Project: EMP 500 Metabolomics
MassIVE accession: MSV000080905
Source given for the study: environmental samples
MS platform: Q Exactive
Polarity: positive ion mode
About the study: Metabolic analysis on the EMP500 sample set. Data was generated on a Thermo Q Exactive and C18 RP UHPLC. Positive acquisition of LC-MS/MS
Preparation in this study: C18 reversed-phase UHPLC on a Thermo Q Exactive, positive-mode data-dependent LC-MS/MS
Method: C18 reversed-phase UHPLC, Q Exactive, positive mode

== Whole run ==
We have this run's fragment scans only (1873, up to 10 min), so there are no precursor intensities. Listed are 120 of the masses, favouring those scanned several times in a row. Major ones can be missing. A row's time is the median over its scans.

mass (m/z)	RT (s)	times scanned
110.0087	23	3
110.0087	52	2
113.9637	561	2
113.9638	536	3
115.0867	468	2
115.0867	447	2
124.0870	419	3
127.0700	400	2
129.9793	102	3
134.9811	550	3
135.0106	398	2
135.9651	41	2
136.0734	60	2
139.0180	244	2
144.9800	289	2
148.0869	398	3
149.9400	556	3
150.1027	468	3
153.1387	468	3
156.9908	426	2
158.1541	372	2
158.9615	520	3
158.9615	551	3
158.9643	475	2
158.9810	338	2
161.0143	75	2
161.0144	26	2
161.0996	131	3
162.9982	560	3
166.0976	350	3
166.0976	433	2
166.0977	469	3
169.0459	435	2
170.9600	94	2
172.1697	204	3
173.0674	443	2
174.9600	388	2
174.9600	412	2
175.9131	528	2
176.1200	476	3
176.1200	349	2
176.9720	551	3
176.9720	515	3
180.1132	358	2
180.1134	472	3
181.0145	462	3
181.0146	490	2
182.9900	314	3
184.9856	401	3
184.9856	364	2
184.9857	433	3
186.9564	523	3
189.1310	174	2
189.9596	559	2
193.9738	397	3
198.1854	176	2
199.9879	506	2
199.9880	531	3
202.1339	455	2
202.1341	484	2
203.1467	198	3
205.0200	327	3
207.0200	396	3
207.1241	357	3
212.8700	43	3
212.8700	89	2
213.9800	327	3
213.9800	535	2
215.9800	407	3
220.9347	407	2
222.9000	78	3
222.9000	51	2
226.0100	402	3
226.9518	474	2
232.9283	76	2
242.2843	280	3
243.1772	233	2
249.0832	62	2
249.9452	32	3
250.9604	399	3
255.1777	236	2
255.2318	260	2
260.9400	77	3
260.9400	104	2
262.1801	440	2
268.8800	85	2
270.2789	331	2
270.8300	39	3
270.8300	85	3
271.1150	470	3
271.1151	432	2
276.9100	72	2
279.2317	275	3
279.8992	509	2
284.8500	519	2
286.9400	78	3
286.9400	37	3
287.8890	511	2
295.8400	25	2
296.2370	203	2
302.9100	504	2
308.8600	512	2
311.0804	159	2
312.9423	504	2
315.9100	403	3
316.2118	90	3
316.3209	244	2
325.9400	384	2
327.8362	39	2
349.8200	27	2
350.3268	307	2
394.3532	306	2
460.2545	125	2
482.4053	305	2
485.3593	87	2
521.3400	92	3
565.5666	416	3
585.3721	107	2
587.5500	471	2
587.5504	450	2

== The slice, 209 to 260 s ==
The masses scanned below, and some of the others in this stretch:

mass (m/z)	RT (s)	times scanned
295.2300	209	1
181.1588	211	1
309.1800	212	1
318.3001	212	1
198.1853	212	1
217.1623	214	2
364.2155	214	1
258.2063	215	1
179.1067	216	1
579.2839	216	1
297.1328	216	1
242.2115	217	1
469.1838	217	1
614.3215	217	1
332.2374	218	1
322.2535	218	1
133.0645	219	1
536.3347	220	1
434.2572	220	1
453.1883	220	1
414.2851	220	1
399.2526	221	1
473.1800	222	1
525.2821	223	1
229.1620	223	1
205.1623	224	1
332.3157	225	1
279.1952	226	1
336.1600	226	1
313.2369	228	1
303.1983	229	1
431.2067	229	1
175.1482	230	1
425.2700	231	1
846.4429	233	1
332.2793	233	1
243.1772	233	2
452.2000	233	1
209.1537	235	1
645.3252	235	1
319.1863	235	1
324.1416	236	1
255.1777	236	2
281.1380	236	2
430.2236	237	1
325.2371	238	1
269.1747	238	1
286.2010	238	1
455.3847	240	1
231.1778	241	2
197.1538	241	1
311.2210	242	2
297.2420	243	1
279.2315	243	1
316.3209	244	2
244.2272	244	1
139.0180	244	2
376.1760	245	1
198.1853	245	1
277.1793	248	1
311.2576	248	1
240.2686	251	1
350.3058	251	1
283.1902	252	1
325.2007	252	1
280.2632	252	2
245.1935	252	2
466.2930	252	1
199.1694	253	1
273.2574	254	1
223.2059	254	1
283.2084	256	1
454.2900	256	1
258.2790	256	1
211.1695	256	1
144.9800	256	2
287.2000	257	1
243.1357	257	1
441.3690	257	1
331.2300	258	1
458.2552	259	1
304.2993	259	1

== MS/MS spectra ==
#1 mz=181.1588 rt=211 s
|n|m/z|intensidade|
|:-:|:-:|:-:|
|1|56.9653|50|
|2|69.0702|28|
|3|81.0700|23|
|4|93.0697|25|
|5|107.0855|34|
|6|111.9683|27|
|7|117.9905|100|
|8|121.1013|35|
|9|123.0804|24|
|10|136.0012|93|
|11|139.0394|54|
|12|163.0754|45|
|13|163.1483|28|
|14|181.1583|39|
Composition C12H21O+; not identified further. Some main peaks are unassigned, so the spectrum may be mixed.

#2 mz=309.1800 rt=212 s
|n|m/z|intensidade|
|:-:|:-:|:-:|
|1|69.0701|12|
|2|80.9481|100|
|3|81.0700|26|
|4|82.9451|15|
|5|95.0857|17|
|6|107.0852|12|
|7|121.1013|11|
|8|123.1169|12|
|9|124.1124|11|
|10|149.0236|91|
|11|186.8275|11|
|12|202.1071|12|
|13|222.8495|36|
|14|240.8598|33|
Tentative composition C16H25N2O4+. This spectrum alone may not be enough to confirm it.
Assigned peaks:
m/z 69.0701 C5H9+
m/z 81.0700 C6H9+
m/z 95.0857 C7H11+
m/z 107.0852 C8H11+
m/z 121.1013 C9H13+
m/z 123.1169 C9H15+
m/z 124.1124 C8H14N+
m/z 149.0236 C8H5O3+
m/z 202.1071 C9H16NO4+

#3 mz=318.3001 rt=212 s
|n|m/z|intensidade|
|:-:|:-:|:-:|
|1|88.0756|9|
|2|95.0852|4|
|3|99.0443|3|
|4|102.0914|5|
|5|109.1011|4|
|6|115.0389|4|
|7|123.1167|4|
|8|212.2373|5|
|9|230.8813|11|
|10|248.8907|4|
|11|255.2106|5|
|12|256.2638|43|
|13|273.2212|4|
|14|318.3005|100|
Tentative composition C18H40NO3+.
Assigned peaks:
m/z 88.0756 C4H10NO+
m/z 95.0852 C7H11+
m/z 99.0443 C5H7O2+
m/z 102.0914 C5H12NO+
m/z 109.1011 C8H13+
m/z 123.1167 C9H15+
m/z 212.2373 C14H30N+
m/z 256.2638 C16H34NO+ loss of C2H6O2
m/z 318.3005 C18H40NO3+ precursor

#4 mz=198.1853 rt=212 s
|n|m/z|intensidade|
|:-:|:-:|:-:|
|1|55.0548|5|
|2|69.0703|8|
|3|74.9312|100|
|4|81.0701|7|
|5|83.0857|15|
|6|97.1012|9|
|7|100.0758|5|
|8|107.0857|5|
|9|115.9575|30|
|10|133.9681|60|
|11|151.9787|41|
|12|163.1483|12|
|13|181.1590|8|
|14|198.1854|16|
Composition C12H24NO+; not identified further. Some main peaks are unassigned, so the spectrum may be mixed.

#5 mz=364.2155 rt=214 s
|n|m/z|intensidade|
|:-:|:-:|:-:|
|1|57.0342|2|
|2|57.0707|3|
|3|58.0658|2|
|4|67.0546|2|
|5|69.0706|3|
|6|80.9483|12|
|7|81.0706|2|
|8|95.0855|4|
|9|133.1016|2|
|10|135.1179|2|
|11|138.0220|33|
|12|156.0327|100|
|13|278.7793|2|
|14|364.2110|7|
Composition C17H34NO5S+; not identified further.
Assigned peaks:
m/z 95.0855 C7H11+
m/z 138.0220 C3H8NO3S+
m/z 156.0327 C3H10NO4S+

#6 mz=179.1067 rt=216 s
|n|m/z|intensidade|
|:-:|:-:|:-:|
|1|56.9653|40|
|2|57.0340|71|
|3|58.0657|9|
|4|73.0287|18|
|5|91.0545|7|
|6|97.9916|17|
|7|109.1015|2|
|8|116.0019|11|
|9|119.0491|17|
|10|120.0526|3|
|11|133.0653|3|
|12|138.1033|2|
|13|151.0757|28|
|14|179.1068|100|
Ion C11H15O2+, likely [M+H]+ of C11H14O2; structure open.
Assigned peaks:
m/z 57.0340 C3H5O+
m/z 73.0287 C3H5O2+
m/z 91.0545 C7H7+ loss of C4H8O2
m/z 119.0491 C8H7O+ loss of C3H8O
m/z 133.0653 C9H9O+ loss of C2H6O
m/z 151.0757 C9H11O2+ loss of C2H4
m/z 179.1068 C11H15O2+ precursor
Candidates for C11H14O2 [M+H]+, with the chance of each:
1-(4-ethoxyphenyl)propan-1-one, CCOc1ccc(C(=O)CC)cc1: 10%
none of these: 90%

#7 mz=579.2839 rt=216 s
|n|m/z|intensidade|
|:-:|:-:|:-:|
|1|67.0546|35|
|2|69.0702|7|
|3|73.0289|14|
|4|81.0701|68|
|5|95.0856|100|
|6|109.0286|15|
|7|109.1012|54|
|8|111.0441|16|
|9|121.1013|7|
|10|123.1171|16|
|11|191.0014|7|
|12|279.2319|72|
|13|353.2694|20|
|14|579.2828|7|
Tentative composition C34H40N2NaO5+. This ion alone may not settle the call.
Assigned peaks:
m/z 67.0546 C5H7+
m/z 69.0702 C5H9+
m/z 73.0289 C3H5O2+
m/z 81.0701 C6H9+
m/z 95.0856 C7H11+
m/z 109.0286 C6H5O2+
m/z 109.1012 C8H13+
m/z 111.0441 C6H7O2+
m/z 121.1013 C9H13+
m/z 123.1171 C9H15+
m/z 279.2319 C18H31O2+
m/z 579.2828 C34H40N2NaO5+ precursor

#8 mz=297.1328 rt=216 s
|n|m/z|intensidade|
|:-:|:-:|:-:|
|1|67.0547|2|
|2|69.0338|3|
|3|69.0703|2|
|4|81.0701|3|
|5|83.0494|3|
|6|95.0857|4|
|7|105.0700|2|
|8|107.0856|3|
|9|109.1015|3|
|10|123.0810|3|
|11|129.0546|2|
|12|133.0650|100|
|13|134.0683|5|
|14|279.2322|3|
Ion C15H21O6+, likely [M+H]+ of C15H20O6; structure open.
Assigned peaks:
m/z 95.0857 C7H11+
m/z 133.0650 C9H9O+

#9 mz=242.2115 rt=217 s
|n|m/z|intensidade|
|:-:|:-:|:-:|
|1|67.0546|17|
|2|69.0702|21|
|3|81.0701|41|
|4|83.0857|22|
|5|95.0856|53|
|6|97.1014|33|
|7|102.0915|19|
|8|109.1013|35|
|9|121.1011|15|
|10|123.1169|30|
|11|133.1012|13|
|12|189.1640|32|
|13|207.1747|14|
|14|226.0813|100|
Composition C14H28NO2+; not identified further.
Assigned peaks:
m/z 67.0546 C5H7+
m/z 69.0702 C5H9+
m/z 81.0701 C6H9+
m/z 83.0857 C6H11+
m/z 95.0856 C7H11+
m/z 97.1014 C7H13+
m/z 109.1013 C8H13+
m/z 121.1011 C9H13+
m/z 123.1169 C9H15+
m/z 133.1012 C10H13+
m/z 189.1640 C14H21+ loss of 2 H2O + NH3
m/z 207.1747 C14H23O+ loss of H2O + NH3

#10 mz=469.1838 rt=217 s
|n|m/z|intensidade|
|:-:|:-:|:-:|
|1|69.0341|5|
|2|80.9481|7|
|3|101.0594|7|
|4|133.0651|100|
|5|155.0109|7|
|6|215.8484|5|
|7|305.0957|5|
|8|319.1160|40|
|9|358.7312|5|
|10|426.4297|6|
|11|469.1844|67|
Tentative composition C24H30NaO8+.
Assigned peaks:
m/z 69.0341 C4H5O+
m/z 101.0594 C5H9O2+
m/z 133.0651 C9H9O+
m/z 319.1160 C15H20NaO6+
m/z 469.1844 C24H30NaO8+ precursor

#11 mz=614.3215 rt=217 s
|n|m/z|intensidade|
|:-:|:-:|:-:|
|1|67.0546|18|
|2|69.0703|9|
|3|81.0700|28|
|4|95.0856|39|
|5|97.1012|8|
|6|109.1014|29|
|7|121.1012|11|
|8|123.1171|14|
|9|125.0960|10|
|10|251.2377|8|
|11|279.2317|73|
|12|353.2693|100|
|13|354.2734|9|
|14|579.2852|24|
Ion C27H52NO12S+, likely [M+NH4]+ of C27H48O12S; structure open.
Assigned peaks:
m/z 67.0546 C5H7+
m/z 69.0703 C5H9+
m/z 81.0700 C6H9+
m/z 95.0856 C7H11+
m/z 97.1012 C7H13+
m/z 109.1014 C8H13+
m/z 121.1012 C9H13+
m/z 123.1171 C9H15+
m/z 125.0960 C8H13O+
m/z 251.2377 C17H31O+
m/z 279.2317 C18H31O2+
m/z 353.2693 C21H37O4+
m/z 579.2852 C27H47O11S+ loss of H2O + NH3

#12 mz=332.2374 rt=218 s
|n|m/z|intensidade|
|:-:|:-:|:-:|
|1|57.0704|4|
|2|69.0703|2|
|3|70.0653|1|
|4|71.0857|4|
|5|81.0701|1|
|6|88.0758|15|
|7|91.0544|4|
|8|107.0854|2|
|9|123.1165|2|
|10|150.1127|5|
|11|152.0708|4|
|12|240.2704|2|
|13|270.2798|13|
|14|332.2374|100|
Tentative composition C24H30N+. This ion alone may not settle the call.

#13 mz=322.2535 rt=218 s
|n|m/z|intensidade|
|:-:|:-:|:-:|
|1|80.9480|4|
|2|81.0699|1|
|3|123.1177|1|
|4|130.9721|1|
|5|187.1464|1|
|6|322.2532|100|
Tentative composition C23H32N+. A better scan would help confirm this.

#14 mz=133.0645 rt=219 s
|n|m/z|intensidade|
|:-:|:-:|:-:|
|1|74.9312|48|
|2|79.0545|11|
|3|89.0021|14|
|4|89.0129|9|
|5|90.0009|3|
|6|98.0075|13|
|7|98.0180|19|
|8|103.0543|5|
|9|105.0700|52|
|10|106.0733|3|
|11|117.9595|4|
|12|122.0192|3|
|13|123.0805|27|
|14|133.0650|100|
Composition C9H9O+; not identified further. A better scan would help confirm this.

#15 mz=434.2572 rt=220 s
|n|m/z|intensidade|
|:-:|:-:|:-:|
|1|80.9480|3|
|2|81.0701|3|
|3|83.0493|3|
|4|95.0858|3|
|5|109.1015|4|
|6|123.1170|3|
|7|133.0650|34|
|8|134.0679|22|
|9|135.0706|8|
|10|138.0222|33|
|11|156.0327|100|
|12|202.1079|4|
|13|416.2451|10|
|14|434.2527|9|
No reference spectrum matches. Candidate ion formulas, none certain: C21H40NO6S+, score 0.56. The first would be C21H39NO6S as [M+H]+. Assuming C21H40NO6S+: assigned product ions: 416.2451 C21H38NO5S+, 156.0327 C3H10NO4S+, 138.0222 C3H8NO3S+, 133.0650 C9H9O+.

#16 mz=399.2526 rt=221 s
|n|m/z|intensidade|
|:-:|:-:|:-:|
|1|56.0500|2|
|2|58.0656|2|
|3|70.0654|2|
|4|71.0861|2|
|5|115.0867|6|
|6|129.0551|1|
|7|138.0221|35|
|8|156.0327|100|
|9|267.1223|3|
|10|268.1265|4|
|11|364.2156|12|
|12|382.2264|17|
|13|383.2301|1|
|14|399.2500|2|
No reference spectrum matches. Candidate ion formulas, none certain: C17H39N2O6S+, score 0.71. Assuming C17H39N2O6S+: peaks explained: 382.2264 C17H36NO6S+, 364.2156 C17H34NO5S+, 156.0327 C3H10NO4S+, 138.0221 C3H8NO3S+, 115.0867 C5H11N2O+. Losses from the precursor: NH3 to 382.2264, H2O + NH3 to 364.2156.

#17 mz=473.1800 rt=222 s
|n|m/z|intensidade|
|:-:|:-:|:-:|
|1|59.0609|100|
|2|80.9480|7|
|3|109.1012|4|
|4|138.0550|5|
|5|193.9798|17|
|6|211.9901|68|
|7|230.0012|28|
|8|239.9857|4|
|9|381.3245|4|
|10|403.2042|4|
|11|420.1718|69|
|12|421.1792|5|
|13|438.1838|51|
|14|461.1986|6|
Tentative composition C25H29O9+. A better scan would help confirm this. Some main peaks are unassigned, so the spectrum may be mixed.

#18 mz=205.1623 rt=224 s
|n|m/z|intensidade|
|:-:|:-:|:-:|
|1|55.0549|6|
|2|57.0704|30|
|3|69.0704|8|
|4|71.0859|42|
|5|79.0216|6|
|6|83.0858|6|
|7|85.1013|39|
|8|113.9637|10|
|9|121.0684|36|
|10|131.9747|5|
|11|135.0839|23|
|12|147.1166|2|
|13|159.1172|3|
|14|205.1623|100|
Ion C11H25OS+, likely [M+H]+ of C11H24OS; structure open.
Assigned peaks:
m/z 55.0549 C4H7+
m/z 57.0704 C4H9+
m/z 69.0704 C5H9+
m/z 71.0859 C5H11+
m/z 79.0216 C2H7OS+
m/z 83.0858 C6H11+
m/z 85.1013 C6H13+
m/z 121.0684 C5H13OS+ loss of C6H12
m/z 135.0839 C6H15OS+ loss of C5H10
m/z 205.1623 C11H25OS+ precursor

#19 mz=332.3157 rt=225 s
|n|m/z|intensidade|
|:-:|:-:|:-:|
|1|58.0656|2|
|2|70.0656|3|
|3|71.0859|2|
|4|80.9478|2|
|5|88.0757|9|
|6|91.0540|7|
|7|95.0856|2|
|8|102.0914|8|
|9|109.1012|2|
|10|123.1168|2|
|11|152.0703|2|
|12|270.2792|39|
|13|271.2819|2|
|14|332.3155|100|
Composition C19H42NO3+; not identified further.
Assigned peaks:
m/z 58.0656 C3H8N+
m/z 70.0656 C4H8N+
m/z 71.0859 C5H11+
m/z 88.0757 C4H10NO+
m/z 91.0540 C7H7+
m/z 95.0856 C7H11+
m/z 102.0914 C5H12NO+
m/z 109.1012 C8H13+
m/z 123.1168 C9H15+
m/z 270.2792 C17H36NO+ loss of C2H6O2
m/z 332.3155 C19H42NO3+ precursor

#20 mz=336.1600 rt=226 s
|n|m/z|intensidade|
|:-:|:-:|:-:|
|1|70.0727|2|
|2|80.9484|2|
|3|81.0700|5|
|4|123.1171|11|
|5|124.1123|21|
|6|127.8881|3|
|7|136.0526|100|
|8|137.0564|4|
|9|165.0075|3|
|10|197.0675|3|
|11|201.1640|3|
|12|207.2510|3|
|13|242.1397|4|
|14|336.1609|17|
Level 4: C21H22NO3+.
Assigned peaks:
m/z 81.0700 C6H9+
m/z 123.1171 C9H15+
m/z 124.1123 C8H14N+
m/z 136.0526 C8H8O2+•
m/z 336.1609 C21H22NO3+ precursor

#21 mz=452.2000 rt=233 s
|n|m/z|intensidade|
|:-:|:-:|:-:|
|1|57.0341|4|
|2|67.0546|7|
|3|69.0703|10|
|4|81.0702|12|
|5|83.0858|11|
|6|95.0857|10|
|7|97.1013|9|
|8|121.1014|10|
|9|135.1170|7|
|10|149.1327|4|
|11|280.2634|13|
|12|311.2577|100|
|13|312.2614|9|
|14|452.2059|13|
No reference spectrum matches. No formula scored well. By mass alone: 135.1170 C10H15+, 121.1014 C9H13+, 97.1013 C7H13+, 95.0857 C7H11+, 83.0858 C6H11+, 81.0702 C6H9+, 69.0703 C5H9+, 67.0546 C5H7+.

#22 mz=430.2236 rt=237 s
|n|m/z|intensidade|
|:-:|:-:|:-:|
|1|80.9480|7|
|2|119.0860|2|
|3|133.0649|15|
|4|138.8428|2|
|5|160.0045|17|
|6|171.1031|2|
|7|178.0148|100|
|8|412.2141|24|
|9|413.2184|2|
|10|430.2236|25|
Ion C19H37NNaO6S+, likely [M+Na]+ of C19H37NO6S; structure open.
Assigned peaks:
m/z 133.0649 C9H9O+
m/z 160.0045 C3H7NNaO3S+
m/z 178.0148 C3H9NNaO4S+
m/z 412.2141 C19H35NNaO5S+ loss of H2O
m/z 430.2236 C19H37NNaO6S+ precursor

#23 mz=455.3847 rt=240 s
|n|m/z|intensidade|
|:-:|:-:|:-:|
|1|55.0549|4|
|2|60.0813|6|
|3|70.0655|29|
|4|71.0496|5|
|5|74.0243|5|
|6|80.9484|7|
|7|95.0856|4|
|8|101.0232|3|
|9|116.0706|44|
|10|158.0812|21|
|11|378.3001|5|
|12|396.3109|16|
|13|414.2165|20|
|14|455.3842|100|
Tentative composition C26H51N2O4+.
Assigned peaks:
m/z 55.0549 C4H7+
m/z 60.0813 C3H10N+
m/z 70.0655 C4H8N+
m/z 71.0496 C4H7O+
m/z 74.0243 C2H4NO2+
m/z 95.0856 C7H11+
m/z 101.0232 C4H5O3+
m/z 116.0706 C5H10NO2+
m/z 158.0812 C7H12NO3+
m/z 378.3001 C23H40NO3+
m/z 396.3109 C23H42NO4+ loss of C3H9N
m/z 455.3842 C26H51N2O4+ precursor

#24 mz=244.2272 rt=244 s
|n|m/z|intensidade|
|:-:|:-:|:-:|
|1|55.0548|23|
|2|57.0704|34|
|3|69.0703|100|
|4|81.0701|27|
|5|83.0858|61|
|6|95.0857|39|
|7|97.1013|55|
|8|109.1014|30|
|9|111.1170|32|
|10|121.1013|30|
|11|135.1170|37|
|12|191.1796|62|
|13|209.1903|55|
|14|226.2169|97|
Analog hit: FA 14:1 | [M+H]+ | delta +17.0265 | +H3N. Ion formula C14H30NO2+. Likely change: ammonia added, most simply the ammonium adduct of the same compound. The link is tentative.
Assigned peaks:
m/z 55.0548 C4H7+
m/z 57.0704 C4H9+
m/z 69.0703 C5H9+
m/z 81.0701 C6H9+
m/z 83.0858 C6H11+
m/z 95.0857 C7H11+
m/z 97.1013 C7H13+
m/z 109.1014 C8H13+
m/z 111.1170 C8H15+
m/z 121.1013 C9H13+
m/z 191.1796 C14H23+ loss of 2 H2O + NH3
m/z 209.1903 C14H25O+ loss of H2O + NH3
m/z 226.2169 C14H28NO+ loss of H2O

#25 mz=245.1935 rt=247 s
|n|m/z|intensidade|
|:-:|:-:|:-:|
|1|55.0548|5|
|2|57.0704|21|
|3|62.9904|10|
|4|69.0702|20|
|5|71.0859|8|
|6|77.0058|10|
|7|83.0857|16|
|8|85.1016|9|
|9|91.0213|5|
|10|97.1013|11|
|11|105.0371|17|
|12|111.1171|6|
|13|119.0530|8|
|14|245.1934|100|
Ion C14H29OS+, likely [M+H]+ of C14H28OS; structure open.
Assigned peaks:
m/z 55.0548 C4H7+
m/z 57.0704 C4H9+
m/z 62.9904 CH3OS+
m/z 69.0702 C5H9+
m/z 71.0859 C5H11+
m/z 77.0058 C2H5OS+
m/z 83.0857 C6H11+
m/z 85.1016 C6H13+
m/z 91.0213 C3H7OS+
m/z 97.1013 C7H13+
m/z 105.0371 C4H9OS+
m/z 111.1171 C8H15+
m/z 119.0530 C5H11OS+
m/z 245.1934 C14H29OS+ precursor

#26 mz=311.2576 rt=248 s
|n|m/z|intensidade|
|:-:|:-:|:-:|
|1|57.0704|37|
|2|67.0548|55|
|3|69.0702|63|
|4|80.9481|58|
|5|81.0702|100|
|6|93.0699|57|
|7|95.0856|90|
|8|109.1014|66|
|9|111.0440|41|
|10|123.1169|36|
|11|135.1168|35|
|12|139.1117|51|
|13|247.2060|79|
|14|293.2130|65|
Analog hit: FA 18:1 | [M+H]+ | delta +27.9949 | +CO. Ion C19H35O3+, neutral C19H34O3. The link is tentative.
Assigned peaks:
m/z 57.0704 C4H9+
m/z 67.0548 C5H7+
m/z 69.0702 C5H9+
m/z 81.0702 C6H9+
m/z 93.0699 C7H9+
m/z 95.0856 C7H11+
m/z 109.1014 C8H13+
m/z 123.1169 C9H15+
m/z 135.1168 C10H15+
m/z 139.1117 C9H15O+
m/z 247.2060 C17H27O+

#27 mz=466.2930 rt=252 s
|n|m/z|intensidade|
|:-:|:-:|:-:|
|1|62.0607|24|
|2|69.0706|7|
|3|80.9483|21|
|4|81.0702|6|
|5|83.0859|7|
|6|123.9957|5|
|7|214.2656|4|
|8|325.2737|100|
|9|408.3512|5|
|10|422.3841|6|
Lipid: LPE 17:1 (C22H44NO7P, [M+H]+). Double-bond position and branching are not determined.
Assigned peaks:
m/z 62.0607 C2H8NO+
m/z 69.0706 C5H9+
m/z 81.0702 C6H9+
m/z 83.0859 C6H11+
m/z 325.2737 C20H37O3+

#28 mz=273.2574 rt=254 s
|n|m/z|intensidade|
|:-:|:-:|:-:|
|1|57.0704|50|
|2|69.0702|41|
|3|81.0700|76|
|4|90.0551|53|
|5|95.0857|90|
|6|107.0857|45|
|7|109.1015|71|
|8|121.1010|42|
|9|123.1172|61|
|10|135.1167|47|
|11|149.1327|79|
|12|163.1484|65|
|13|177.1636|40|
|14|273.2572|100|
Composition C20H33+; not identified further.
Assigned peaks:
m/z 57.0704 C4H9+
m/z 69.0702 C5H9+
m/z 81.0700 C6H9+
m/z 95.0857 C7H11+
m/z 107.0857 C8H11+
m/z 109.1015 C8H13+
m/z 121.1010 C9H13+
m/z 123.1172 C9H15+
m/z 135.1167 C10H15+
m/z 149.1327 C11H17+
m/z 163.1484 C12H19+
m/z 177.1636 C13H21+ loss of C7H12
m/z 273.2572 C20H33+ precursor

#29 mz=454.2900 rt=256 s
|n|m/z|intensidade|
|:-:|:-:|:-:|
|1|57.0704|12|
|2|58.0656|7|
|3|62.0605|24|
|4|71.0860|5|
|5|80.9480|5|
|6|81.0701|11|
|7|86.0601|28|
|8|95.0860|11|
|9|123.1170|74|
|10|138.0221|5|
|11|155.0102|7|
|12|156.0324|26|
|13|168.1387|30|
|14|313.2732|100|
Probably LPE 16:0, C21H44NO7P, as [M+H]+.
Assigned peaks:
m/z 57.0704 C4H9+
m/z 58.0656 C3H8N+
m/z 62.0605 C2H8NO+
m/z 71.0860 C5H11+
m/z 81.0701 C6H9+
m/z 86.0601 C4H8NO+
m/z 95.0860 C7H11+
m/z 123.1170 C9H15+
m/z 155.0102 C3H8O5P+
m/z 168.1387 C10H18NO+
m/z 313.2732 C19H37O3+

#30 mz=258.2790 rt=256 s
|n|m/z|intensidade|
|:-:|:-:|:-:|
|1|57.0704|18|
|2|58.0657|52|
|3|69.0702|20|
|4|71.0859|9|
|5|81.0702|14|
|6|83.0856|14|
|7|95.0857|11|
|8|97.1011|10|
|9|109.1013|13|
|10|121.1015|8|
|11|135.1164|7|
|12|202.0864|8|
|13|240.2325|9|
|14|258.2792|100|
Composition C16H36NO+; not identified further.
Assigned peaks:
m/z 57.0704 C4H9+
m/z 69.0702 C5H9+
m/z 71.0859 C5H11+
m/z 81.0702 C6H9+
m/z 83.0856 C6H11+
m/z 95.0857 C7H11+
m/z 97.1011 C7H13+
m/z 109.1013 C8H13+
m/z 258.2792 C16H36NO+ precursor

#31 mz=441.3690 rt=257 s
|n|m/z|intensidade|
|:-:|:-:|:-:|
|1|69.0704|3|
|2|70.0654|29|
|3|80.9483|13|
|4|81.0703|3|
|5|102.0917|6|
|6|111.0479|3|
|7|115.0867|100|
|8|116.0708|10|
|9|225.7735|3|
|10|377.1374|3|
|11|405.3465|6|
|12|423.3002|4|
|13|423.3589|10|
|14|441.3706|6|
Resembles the [M+H]+ spectrum of FA 17:1 amide of ornithine (m/z 383.3268); the precursor differs by +C3H6O. Formula C25H48N2O4, [M+H]+. The formula is firmer than the structure.
Assigned peaks:
m/z 69.0704 C5H9+
m/z 70.0654 C4H8N+
m/z 81.0703 C6H9+
m/z 102.0917 C5H12NO+
m/z 115.0867 C5H11N2O+
m/z 116.0708 C5H10NO2+
m/z 405.3465 C25H45N2O2+ loss of 2 H2O
m/z 423.3589 C25H47N2O3+ loss of H2O
m/z 441.3706 C25H49N2O4+ precursor

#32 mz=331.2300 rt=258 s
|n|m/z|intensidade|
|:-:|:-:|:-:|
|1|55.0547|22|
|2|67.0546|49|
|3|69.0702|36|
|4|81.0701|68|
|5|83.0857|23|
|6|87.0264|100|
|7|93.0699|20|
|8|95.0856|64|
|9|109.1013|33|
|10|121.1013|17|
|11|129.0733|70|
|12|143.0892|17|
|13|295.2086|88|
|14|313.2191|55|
Formula C18H34O3S ([M+H]+), rings plus double bonds: 2. No structure assigned.
Assigned peaks:
m/z 55.0547 C4H7+
m/z 67.0546 C5H7+
m/z 69.0702 C5H9+
m/z 81.0701 C6H9+
m/z 83.0857 C6H11+
m/z 87.0264 C4H7S+
m/z 93.0699 C7H9+
m/z 95.0856 C7H11+
m/z 109.1013 C8H13+
m/z 121.1013 C9H13+
m/z 129.0733 C7H13S+
m/z 143.0892 C8H15S+
m/z 295.2086 C18H31OS+ loss of 2 H2O
m/z 313.2191 C18H33O2S+ loss of H2O

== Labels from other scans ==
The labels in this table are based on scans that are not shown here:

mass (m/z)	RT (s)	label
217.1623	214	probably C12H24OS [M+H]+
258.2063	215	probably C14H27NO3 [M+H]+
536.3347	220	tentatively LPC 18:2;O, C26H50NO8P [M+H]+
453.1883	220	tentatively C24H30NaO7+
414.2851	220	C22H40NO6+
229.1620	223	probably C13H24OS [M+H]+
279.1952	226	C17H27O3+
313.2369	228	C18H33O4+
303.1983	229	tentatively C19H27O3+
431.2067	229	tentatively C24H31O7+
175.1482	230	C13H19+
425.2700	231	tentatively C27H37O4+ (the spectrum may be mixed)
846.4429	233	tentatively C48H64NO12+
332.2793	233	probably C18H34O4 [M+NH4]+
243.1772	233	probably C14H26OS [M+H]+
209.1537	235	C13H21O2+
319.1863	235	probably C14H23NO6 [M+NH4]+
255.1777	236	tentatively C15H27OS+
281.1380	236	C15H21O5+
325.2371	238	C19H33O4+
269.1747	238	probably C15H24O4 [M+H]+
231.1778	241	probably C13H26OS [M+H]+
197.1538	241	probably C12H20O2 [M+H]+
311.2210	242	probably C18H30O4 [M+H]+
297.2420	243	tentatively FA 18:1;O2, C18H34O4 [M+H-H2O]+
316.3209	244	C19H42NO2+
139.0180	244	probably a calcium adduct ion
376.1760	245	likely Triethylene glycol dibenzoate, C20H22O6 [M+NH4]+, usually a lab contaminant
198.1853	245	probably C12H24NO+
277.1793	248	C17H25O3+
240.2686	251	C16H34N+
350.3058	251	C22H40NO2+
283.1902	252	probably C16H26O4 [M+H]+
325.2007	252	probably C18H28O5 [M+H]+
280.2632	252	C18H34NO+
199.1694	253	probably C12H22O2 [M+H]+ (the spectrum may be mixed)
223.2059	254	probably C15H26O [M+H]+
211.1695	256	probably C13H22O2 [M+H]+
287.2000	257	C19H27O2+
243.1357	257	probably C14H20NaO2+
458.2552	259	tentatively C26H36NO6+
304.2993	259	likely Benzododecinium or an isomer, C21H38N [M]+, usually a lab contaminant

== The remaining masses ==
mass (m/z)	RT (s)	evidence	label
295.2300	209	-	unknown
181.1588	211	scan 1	probably C12H21O+ (the spectrum may be mixed)
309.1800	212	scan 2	tentatively C16H25N2O4+
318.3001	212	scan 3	tentatively C18H40NO3+
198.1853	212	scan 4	probably C12H24NO+ (the spectrum may be mixed)
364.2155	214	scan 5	C17H34NO5S+
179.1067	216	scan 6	probably C11H14O2 [M+H]+
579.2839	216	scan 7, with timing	tentatively C34H40N2NaO5+, though it may just be [M+H-H2O]+ of the molecule that gives 614.3215 (C27H48O12S)
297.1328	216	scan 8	probably C15H20O6 [M+H]+
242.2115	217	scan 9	C14H28NO2+
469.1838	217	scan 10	tentatively C24H30NaO8+
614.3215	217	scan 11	probably C27H48O12S [M+NH4]+
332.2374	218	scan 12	tentatively C24H30N+
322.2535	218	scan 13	tentatively C23H32N+
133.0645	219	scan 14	probably C9H9O+
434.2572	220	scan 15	unknown
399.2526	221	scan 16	unknown
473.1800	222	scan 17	tentatively C25H29O9+ (the spectrum may be mixed)
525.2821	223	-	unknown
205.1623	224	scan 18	probably C11H24OS [M+H]+
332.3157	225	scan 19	C19H42NO3+
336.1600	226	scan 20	C21H22NO3+
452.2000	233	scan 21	unknown
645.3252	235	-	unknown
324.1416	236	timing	probably [M+Na]+ of the molecule that gives 319.1863 (C14H23NO6)
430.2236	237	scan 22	probably C19H37NO6S [M+Na]+
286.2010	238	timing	probably [M+NH4]+ of the molecule that gives 269.1747 (C15H24O4)
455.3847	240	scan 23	tentatively C26H51N2O4+
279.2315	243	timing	probably [M+H-2H2O]+ of the molecule that gives 297.2420 (tentatively FA 18:1;O2)
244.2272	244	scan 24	C14H30NO2+
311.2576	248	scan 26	probably C19H34O3 [M+H]+
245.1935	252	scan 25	probably C14H28OS [M+H]+
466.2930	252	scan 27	LPE 17:1, C22H44NO7P [M+H]+
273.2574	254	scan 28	C20H33+
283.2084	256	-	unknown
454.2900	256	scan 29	likely LPE 16:0, C21H44NO7P [M+H]+
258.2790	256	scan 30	C16H36NO+
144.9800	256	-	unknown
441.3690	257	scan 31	probably C25H48N2O4 [M+H]+
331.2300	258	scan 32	probably C18H34O3S [M+H]+

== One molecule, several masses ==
- At 235 s, 2 masses probably come from one molecule, C14H23NO6: 319.1863 [M+NH4]+ and 324.1416 [M+Na]+.
- At 238 s, 2 masses probably come from one molecule, C15H24O4: 269.1747 [M+H]+ and 286.2010 [M+NH4]+.
- At 243 s, 2 masses probably come from one molecule, tentatively FA 18:1;O2 (C18H34O4): 297.2420 [M+H-H2O]+ and 279.2315 [M+H-2H2O]+.